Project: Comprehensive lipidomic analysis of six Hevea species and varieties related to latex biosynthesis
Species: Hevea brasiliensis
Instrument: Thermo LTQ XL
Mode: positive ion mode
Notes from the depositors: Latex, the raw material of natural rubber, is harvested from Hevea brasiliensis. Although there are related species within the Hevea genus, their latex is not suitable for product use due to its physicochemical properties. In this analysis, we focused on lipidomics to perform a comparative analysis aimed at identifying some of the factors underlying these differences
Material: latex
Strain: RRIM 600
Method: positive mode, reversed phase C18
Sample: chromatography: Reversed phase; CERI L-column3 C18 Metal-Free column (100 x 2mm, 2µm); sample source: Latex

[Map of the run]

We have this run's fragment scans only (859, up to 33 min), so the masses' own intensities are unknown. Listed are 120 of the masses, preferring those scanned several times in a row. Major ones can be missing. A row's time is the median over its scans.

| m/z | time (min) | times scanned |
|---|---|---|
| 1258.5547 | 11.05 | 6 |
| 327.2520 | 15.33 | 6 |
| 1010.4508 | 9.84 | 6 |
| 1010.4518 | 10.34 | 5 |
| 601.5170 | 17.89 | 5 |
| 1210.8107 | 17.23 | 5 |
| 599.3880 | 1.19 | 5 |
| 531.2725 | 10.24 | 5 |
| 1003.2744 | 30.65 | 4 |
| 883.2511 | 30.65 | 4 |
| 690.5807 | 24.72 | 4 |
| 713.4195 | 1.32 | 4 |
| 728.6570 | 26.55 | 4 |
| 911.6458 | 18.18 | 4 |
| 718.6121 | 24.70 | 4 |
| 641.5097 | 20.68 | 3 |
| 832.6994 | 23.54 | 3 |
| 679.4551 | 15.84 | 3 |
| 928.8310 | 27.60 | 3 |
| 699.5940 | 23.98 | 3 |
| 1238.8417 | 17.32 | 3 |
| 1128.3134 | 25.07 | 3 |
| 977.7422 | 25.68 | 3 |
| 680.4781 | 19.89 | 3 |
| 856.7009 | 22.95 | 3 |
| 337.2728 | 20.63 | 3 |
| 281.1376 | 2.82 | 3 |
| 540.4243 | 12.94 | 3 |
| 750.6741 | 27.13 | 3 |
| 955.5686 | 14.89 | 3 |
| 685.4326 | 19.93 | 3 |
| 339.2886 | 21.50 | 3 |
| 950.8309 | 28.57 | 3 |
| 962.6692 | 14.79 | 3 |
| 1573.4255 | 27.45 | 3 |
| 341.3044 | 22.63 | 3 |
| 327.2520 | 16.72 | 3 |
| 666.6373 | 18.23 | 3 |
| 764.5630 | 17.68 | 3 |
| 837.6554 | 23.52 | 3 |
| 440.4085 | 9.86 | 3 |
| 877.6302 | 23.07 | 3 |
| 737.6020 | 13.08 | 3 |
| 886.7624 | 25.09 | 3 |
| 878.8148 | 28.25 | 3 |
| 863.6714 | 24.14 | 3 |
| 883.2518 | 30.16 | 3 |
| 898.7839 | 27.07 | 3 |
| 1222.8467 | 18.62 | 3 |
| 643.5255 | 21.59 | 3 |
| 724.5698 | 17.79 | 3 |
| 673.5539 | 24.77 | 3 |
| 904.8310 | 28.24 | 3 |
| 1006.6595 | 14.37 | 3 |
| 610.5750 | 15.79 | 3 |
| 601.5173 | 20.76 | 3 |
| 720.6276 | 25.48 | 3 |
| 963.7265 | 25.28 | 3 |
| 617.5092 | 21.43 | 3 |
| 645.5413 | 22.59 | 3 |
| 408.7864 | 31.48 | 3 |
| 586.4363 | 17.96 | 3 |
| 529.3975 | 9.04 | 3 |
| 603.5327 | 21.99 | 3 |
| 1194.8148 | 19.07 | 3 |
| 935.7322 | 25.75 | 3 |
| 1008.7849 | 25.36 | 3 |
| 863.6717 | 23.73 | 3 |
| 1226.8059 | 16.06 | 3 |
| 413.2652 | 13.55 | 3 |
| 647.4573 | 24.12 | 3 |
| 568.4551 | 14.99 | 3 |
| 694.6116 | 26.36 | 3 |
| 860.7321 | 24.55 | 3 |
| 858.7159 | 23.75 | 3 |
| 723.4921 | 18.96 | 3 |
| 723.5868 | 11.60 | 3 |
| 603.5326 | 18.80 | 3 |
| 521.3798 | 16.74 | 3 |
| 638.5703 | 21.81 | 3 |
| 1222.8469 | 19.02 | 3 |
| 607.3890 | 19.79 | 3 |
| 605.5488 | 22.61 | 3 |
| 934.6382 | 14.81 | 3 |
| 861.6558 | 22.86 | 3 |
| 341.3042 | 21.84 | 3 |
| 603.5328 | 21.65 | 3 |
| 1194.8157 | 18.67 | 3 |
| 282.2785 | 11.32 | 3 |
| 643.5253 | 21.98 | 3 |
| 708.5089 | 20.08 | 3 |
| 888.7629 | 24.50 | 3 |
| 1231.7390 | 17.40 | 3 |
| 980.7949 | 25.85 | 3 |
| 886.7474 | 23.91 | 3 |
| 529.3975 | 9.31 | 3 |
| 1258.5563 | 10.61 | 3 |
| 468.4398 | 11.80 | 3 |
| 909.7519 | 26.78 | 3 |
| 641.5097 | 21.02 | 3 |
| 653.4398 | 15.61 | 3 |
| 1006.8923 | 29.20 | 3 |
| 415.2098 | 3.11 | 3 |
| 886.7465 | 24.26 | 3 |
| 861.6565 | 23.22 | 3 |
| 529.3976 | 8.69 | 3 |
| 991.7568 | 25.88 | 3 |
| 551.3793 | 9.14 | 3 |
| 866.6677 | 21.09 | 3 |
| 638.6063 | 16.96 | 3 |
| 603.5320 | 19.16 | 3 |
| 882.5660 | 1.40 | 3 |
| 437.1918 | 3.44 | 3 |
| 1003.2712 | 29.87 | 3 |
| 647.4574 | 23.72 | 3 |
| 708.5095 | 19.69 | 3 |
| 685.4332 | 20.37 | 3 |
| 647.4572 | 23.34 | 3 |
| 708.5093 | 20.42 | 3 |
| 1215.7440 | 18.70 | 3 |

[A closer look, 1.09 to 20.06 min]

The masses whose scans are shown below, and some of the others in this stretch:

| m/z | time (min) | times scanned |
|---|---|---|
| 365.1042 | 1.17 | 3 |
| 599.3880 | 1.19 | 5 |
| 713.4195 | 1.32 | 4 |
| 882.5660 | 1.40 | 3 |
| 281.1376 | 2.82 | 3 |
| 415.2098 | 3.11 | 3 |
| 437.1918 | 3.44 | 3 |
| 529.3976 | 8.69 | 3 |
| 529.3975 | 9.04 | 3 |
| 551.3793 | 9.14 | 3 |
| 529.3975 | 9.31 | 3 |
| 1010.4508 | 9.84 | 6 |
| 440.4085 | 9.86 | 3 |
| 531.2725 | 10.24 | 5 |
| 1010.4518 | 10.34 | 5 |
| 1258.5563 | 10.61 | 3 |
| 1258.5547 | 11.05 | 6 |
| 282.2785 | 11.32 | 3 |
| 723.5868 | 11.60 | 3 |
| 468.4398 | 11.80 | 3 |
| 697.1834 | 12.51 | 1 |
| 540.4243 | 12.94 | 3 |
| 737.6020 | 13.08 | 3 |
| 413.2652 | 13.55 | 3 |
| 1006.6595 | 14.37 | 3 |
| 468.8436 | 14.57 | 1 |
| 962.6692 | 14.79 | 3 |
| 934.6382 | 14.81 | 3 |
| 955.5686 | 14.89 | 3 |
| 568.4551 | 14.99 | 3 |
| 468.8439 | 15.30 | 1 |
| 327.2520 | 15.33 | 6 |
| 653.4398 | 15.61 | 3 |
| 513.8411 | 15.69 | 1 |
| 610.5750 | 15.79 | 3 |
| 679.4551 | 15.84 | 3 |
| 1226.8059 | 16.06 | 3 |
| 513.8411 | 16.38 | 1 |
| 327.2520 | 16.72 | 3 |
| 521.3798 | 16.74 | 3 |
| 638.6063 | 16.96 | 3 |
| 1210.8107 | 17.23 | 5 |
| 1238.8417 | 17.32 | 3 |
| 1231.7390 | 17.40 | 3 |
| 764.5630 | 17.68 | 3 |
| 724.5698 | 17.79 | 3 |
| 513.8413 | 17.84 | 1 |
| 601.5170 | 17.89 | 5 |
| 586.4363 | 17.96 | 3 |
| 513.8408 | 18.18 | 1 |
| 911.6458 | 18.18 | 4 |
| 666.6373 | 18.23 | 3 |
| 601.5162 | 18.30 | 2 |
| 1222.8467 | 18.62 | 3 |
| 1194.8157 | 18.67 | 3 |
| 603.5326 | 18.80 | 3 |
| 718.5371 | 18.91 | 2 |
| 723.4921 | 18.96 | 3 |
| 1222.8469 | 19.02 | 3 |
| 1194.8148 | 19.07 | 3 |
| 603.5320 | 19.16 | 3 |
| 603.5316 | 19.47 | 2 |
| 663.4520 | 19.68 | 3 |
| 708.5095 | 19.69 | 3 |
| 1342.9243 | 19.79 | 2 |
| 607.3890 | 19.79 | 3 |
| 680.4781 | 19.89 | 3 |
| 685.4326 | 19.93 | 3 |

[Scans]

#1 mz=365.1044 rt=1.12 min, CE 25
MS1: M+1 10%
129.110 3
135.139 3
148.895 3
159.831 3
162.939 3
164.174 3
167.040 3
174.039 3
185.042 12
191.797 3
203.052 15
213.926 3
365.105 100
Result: Likely formula C12H22O11 ([M+Na]+, ion C12H22NaO11+).

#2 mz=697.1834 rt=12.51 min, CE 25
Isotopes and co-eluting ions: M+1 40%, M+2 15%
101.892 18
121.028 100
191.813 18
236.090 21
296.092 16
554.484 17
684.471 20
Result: Formula candidates: C31H34N2NaO15+, score 0.22.

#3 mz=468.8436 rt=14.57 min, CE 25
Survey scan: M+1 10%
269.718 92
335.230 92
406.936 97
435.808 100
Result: Reads as inorganic or metal-containing ion. (p = 0.65)

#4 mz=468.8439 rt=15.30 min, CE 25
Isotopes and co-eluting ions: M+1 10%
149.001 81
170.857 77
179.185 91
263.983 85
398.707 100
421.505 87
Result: Reads as inorganic or metal-containing ion. (p = 0.65)

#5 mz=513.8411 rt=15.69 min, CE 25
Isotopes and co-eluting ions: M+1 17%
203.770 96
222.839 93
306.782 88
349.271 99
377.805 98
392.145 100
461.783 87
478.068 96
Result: Reads as inorganic or metal-containing ion. (p = 0.65)

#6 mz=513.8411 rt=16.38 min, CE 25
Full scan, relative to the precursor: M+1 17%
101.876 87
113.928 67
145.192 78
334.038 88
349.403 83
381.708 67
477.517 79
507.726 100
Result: Reads as inorganic or metal-containing ion. (p = 0.65)

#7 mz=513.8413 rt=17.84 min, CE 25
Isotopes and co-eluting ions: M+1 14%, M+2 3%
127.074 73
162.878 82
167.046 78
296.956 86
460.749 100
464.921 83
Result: Reads as inorganic or metal-containing ion. (p = 0.65)

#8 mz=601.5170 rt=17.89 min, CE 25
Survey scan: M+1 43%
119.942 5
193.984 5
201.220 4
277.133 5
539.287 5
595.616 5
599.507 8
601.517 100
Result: Ion formula probably C39H69O4+. This scan alone may not settle the call.

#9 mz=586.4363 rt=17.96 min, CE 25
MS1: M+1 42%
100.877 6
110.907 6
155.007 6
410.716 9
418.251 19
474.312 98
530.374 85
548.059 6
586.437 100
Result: Likely formula C36H60NO3P ([M+H]+, ion C36H61NO3P+). (p = 0.77). Likely class: Benzene and substituted derivatives. This scan alone may not settle the call.
Structure candidates for C36H60NO3P [M+H]+, most likely first: CCCCN(CCCC)P(=O)(Oc1ccc(C(C)(C)C)cc1C(C)(C)C)Oc1ccc(C(C)(C)C)cc1C(C)(C)C (in silico) (0.09) | CC(C)(C)c1cc(C(C)(C)C)c(OP(N)(=O)Oc2c(C(C)(C)C)cc(C(C)(C)C)cc2C(C)(C)C)c(C(C)(C)C)c1 (in silico) (0.03) | other (0.88)
Fragment ions: 474.312 C28H45NO3P+ | 530.374 C32H53NO3P+ (loss of C4H8) | 586.437 precursor

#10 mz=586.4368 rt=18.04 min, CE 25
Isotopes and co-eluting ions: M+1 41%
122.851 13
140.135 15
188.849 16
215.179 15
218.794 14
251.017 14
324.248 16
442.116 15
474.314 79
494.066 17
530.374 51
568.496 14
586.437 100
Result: Ion formula probably C36H61NO3P+. This scan alone may not settle the call.

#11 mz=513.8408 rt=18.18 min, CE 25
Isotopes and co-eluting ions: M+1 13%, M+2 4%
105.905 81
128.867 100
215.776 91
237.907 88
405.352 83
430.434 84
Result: Reads as inorganic or metal-containing ion. (p = 0.65)

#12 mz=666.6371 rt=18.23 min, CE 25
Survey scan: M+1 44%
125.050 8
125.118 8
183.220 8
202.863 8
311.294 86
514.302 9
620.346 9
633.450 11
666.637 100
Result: Ion formula probably C42H84NO4+. This scan alone may not settle the call.

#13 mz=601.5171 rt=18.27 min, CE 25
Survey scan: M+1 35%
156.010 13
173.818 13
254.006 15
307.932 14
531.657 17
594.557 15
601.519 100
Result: Reads as inorganic or metal-containing ion. (p = 0.65)

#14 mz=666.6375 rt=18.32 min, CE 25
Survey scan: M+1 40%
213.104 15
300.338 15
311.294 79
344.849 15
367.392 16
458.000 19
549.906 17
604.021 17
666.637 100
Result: Ion formula probably C42H84NO4+.

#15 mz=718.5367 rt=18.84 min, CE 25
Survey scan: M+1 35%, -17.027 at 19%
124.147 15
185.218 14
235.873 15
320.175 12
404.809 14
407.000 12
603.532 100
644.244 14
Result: Ion formula probably C39H77NO8P+. (p = 0.82)

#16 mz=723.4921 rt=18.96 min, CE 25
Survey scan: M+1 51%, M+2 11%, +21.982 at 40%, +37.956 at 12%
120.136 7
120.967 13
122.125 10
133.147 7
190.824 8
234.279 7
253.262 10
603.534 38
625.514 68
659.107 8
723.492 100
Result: Ion formula probably C39H73NaO8P+. This scan alone may not settle the call.

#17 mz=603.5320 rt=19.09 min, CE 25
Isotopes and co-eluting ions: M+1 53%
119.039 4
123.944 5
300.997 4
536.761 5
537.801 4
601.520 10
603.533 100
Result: Reads as inorganic or metal-containing ion. (p = 0.65)

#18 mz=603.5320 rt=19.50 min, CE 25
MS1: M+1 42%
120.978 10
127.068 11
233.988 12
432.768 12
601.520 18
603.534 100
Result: Reads as inorganic or metal-containing ion. (p = 0.65)

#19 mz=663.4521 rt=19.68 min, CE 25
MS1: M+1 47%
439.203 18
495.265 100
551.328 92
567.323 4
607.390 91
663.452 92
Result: The ion is C42H64O4P+.

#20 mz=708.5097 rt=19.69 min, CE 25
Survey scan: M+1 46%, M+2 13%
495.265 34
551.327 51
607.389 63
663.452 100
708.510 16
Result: Formula candidates: C44H71NO4P+, score 0.21.

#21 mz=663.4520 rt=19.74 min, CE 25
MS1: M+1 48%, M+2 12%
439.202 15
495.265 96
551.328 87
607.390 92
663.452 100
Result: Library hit: Tris(2,4-di-tert-butylphenyl)phosphate; C42H63O4P; [M+H]+; CC(C)(C)c1ccc(OP(=O)(Oc2ccc(C(C)(C)C)cc2C(C)(C)C)Oc2ccc(C(C)(C)C)cc2C(C)(C)C)c(C(C)(C)C)c1.
Fragment ions: 439.202 C26H32O4P+ | 607.390 C38H56O4P+ (loss of C4H8) | 663.452 precursor

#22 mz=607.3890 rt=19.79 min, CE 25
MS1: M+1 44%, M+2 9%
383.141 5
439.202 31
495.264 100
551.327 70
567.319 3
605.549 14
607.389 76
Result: Likely formula C38H55O4P ([M+H]+, ion C38H56O4P+). (p = 0.87).
Structure candidates for C38H55O4P [M+H]+, most likely first: CC(C)(C)c1ccc(OP(=O)(Oc2ccc(C(C)(C)C)cc2C(C)(C)C)Oc2ccc(C(C)(C)C)cc2C(C)(C)C)cc1 (in silico) (0.16) | (2-tert-butylphenyl) bis(2,4-ditert-butylphenyl) phosphate, CC(C)(C)c1ccc(OP(=O)(Oc2ccccc2C(C)(C)C)Oc2ccc(C(C)(C)C)cc2C(C)(C)C)c(C(C)(C)C)c1 (0.04) | other (0.80)
Fragment ions: 439.202 C26H32O4P+ | 495.264 C30H40O4P+ | 551.327 C34H48O4P+ (loss of C4H8) | 607.389 precursor

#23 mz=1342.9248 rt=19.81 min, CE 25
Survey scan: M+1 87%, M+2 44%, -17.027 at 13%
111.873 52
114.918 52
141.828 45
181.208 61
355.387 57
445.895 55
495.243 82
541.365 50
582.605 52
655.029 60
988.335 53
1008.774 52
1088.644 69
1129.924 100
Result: Ion formula probably C84H130NO8P2+. Another ion of the same compound would help confirm this. Much of the strong signal is not assigned to this ion.

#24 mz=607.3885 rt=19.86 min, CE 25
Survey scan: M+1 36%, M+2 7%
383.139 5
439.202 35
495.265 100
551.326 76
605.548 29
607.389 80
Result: Likely formula C38H55O4P ([M+H]+, ion C38H56O4P+). This scan alone may not settle the call. (p = 0.82).
Structure candidates for C38H55O4P [M+H]+, most likely first: CC(C)(C)c1ccc(OP(=O)(Oc2ccc(C(C)(C)C)cc2C(C)(C)C)Oc2ccc(C(C)(C)C)cc2C(C)(C)C)cc1 (in silico) (0.13) | (2-tert-butylphenyl) bis(2,4-ditert-butylphenyl) phosphate, CC(C)(C)c1ccc(OP(=O)(Oc2ccccc2C(C)(C)C)Oc2ccc(C(C)(C)C)cc2C(C)(C)C)c(C(C)(C)C)c1 (0.03) | other (0.84)
Fragment ions: 383.139 C22H24O4P+ | 439.202 C26H32O4P+ | 495.265 C30H40O4P+ | 551.326 C34H48O4P+ (loss of C4H8) | 607.389 precursor

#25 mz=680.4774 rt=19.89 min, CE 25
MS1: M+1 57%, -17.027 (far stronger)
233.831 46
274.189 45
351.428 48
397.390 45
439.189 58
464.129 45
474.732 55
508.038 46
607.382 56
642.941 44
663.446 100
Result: Ion formula probably C42H67NO4P+. This scan alone may not settle the call. Much of the strong signal is not assigned to this ion.

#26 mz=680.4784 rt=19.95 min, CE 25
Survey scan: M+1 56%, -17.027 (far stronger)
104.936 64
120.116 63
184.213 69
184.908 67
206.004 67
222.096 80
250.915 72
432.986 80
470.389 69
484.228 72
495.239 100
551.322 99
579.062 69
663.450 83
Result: Ion formula probably C42H67NO4P+. This scan alone may not settle the call. Much of the strong signal is not assigned to this ion.

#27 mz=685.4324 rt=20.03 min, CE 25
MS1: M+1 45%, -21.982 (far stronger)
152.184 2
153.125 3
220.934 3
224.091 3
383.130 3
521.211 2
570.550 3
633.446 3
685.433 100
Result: Ion formula probably C42H63NaO4P+. Another ion of the same compound would help confirm this.

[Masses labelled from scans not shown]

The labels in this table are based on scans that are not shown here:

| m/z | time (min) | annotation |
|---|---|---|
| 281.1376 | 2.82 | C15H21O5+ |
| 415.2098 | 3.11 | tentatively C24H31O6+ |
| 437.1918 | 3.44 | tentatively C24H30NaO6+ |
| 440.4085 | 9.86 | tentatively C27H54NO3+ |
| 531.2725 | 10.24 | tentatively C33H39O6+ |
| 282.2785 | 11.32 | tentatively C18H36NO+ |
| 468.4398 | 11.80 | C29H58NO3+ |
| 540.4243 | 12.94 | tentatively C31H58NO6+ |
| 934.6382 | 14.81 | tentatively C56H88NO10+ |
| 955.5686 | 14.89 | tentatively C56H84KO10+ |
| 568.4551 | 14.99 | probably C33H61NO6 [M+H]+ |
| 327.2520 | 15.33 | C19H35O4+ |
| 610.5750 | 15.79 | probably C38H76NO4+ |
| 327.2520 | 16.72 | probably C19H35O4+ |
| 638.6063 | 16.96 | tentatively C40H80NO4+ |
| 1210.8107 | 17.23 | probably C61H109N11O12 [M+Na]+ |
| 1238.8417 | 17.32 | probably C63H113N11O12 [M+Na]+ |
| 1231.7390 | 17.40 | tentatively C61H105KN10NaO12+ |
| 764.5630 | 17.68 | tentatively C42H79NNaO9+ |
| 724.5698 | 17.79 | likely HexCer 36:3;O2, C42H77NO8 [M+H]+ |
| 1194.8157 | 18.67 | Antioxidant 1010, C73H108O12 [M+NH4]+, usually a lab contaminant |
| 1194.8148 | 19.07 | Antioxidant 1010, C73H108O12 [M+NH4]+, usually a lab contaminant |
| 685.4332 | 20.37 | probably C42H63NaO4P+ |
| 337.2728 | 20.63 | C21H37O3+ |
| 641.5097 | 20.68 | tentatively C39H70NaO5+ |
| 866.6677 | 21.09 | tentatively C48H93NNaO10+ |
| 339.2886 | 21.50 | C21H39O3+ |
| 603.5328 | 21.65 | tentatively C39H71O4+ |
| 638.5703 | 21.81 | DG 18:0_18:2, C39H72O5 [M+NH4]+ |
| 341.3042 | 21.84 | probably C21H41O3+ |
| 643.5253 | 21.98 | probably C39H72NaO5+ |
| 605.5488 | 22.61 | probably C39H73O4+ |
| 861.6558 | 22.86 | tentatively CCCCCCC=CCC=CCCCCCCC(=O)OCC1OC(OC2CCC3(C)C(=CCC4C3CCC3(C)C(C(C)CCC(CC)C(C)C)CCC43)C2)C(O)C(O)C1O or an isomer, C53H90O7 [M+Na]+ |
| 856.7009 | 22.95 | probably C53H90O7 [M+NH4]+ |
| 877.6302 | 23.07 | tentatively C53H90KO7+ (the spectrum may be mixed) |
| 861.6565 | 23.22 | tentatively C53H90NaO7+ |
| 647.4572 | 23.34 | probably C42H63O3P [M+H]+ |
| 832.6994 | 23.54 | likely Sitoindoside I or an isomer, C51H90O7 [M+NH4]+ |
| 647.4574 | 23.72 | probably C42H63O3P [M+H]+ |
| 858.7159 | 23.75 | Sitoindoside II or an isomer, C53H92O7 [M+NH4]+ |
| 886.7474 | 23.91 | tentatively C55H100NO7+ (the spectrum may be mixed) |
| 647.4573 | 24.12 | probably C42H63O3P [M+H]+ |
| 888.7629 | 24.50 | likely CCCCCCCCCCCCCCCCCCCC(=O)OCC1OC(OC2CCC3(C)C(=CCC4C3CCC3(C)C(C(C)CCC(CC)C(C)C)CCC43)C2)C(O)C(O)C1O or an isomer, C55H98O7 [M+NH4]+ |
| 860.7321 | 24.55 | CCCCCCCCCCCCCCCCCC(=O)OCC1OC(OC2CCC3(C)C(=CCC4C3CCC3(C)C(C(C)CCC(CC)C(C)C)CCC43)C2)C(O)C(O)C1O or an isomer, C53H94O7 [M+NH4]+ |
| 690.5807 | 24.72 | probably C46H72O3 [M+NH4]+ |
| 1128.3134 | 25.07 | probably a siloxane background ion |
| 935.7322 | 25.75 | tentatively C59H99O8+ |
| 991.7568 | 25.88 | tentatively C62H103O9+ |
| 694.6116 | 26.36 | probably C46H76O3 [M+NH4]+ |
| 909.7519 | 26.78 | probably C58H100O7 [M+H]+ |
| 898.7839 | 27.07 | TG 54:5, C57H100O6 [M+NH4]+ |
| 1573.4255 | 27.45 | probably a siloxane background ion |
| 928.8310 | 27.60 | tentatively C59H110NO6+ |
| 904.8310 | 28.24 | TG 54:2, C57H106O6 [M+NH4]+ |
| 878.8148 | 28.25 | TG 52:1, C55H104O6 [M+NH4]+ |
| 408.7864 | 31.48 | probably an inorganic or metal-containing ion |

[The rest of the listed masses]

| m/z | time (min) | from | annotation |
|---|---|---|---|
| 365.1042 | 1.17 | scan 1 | probably C12H22O11 [M+Na]+ |
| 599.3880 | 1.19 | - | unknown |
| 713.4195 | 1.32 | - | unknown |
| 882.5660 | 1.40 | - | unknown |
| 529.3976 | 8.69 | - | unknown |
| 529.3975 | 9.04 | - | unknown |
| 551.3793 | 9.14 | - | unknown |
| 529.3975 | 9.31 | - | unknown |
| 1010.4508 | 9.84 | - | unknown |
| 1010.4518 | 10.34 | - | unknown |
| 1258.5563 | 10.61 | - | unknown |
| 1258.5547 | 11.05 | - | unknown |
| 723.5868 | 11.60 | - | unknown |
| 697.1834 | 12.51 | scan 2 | unknown |
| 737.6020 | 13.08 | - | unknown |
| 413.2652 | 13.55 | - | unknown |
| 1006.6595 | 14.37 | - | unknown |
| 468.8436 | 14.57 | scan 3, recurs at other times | probably an inorganic or metal-containing ion (perhaps background, or a peak's tail) |
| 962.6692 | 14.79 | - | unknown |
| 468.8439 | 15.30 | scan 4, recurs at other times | probably an inorganic or metal-containing ion (perhaps background, or a peak's tail) |
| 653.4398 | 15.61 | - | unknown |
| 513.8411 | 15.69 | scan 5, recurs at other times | probably an inorganic or metal-containing ion (perhaps background, or a peak's tail) |
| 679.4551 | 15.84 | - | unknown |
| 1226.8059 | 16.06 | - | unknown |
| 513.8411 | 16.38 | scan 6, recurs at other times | probably an inorganic or metal-containing ion (perhaps background, or a peak's tail) |
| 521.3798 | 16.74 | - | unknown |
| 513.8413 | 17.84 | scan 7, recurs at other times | probably an inorganic or metal-containing ion (perhaps background, or a peak's tail) |
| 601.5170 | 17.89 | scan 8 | tentatively C39H69O4+ |
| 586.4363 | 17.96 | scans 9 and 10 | probably C36H60NO3P [M+H]+ |
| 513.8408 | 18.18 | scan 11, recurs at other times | probably an inorganic or metal-containing ion (perhaps background, or a peak's tail) |
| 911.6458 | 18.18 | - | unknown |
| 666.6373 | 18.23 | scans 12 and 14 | tentatively C42H84NO4+ |
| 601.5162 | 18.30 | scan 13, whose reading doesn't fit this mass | unknown |
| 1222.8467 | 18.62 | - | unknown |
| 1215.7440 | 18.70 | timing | probably [M+K]+ of the molecule that gives 1194.8157 (Antioxidant 1010), usually a lab contaminant |
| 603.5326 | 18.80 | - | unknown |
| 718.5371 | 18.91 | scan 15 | tentatively C39H77NO8P+ |
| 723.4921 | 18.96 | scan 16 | tentatively C39H73NaO8P+ |
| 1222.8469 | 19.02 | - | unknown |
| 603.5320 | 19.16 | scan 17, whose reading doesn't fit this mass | unknown |
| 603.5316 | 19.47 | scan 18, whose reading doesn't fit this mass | unknown |
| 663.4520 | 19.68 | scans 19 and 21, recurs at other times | putatively Tris(2,4-di-tert-butylphenyl)phosphate, C42H63O4P [M+H]+, usually a lab contaminant (perhaps background, or a peak's tail) |
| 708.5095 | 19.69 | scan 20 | unknown |
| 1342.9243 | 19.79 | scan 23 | tentatively C84H130NO8P2+ (the spectrum may be mixed) |
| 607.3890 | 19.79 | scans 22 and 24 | probably C38H55O4P [M+H]+ |
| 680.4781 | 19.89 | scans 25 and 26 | tentatively C42H67NO4P+ (the spectrum may be mixed) |
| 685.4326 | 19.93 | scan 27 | tentatively C42H63NaO4P+ |
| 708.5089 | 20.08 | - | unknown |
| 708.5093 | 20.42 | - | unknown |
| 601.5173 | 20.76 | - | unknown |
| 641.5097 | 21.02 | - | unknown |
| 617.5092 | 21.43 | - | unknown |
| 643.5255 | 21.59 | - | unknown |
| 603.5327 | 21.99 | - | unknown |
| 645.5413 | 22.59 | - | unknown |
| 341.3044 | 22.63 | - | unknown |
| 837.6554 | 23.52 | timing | probably [M+Na]+ of the molecule that gives 832.6994 (likely Sitoindoside I or an isomer) |
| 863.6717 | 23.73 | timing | probably [M+Na]+ of the molecule that gives 858.7159 (Sitoindoside II or an isomer) |
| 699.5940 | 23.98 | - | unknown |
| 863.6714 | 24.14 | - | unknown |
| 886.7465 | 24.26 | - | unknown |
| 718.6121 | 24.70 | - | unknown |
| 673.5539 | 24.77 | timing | probably [M+H]+ of the molecule that gives 690.5807 (C46H72O3) |
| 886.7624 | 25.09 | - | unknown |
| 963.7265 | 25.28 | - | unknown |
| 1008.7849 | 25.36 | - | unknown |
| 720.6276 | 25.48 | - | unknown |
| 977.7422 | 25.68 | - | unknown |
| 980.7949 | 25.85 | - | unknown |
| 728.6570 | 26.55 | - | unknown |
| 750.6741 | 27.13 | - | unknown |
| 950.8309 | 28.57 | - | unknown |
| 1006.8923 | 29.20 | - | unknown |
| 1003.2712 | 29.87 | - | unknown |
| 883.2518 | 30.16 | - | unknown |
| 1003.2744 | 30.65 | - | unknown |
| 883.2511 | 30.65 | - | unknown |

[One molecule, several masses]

- At 18.67 min, 2 masses probably come from one molecule, Antioxidant 1010 (C73H108O12), usually a lab contaminant: 1194.8157 [M+NH4]+ and 1215.7440 [M+K]+.
- At 23.54 min, 2 masses probably come from one molecule, likely Sitoindoside I or an isomer (C51H90O7): 832.6994 [M+NH4]+ and 837.6554 [M+Na]+.
- At 23.75 min, 2 masses probably come from one molecule, Sitoindoside II or an isomer (C53H92O7): 858.7159 [M+NH4]+ and 863.6717 [M+Na]+.
- At 24.72 min, 2 masses probably come from one molecule, C46H72O3: 690.5807 [M+NH4]+ and 673.5539 [M+H]+.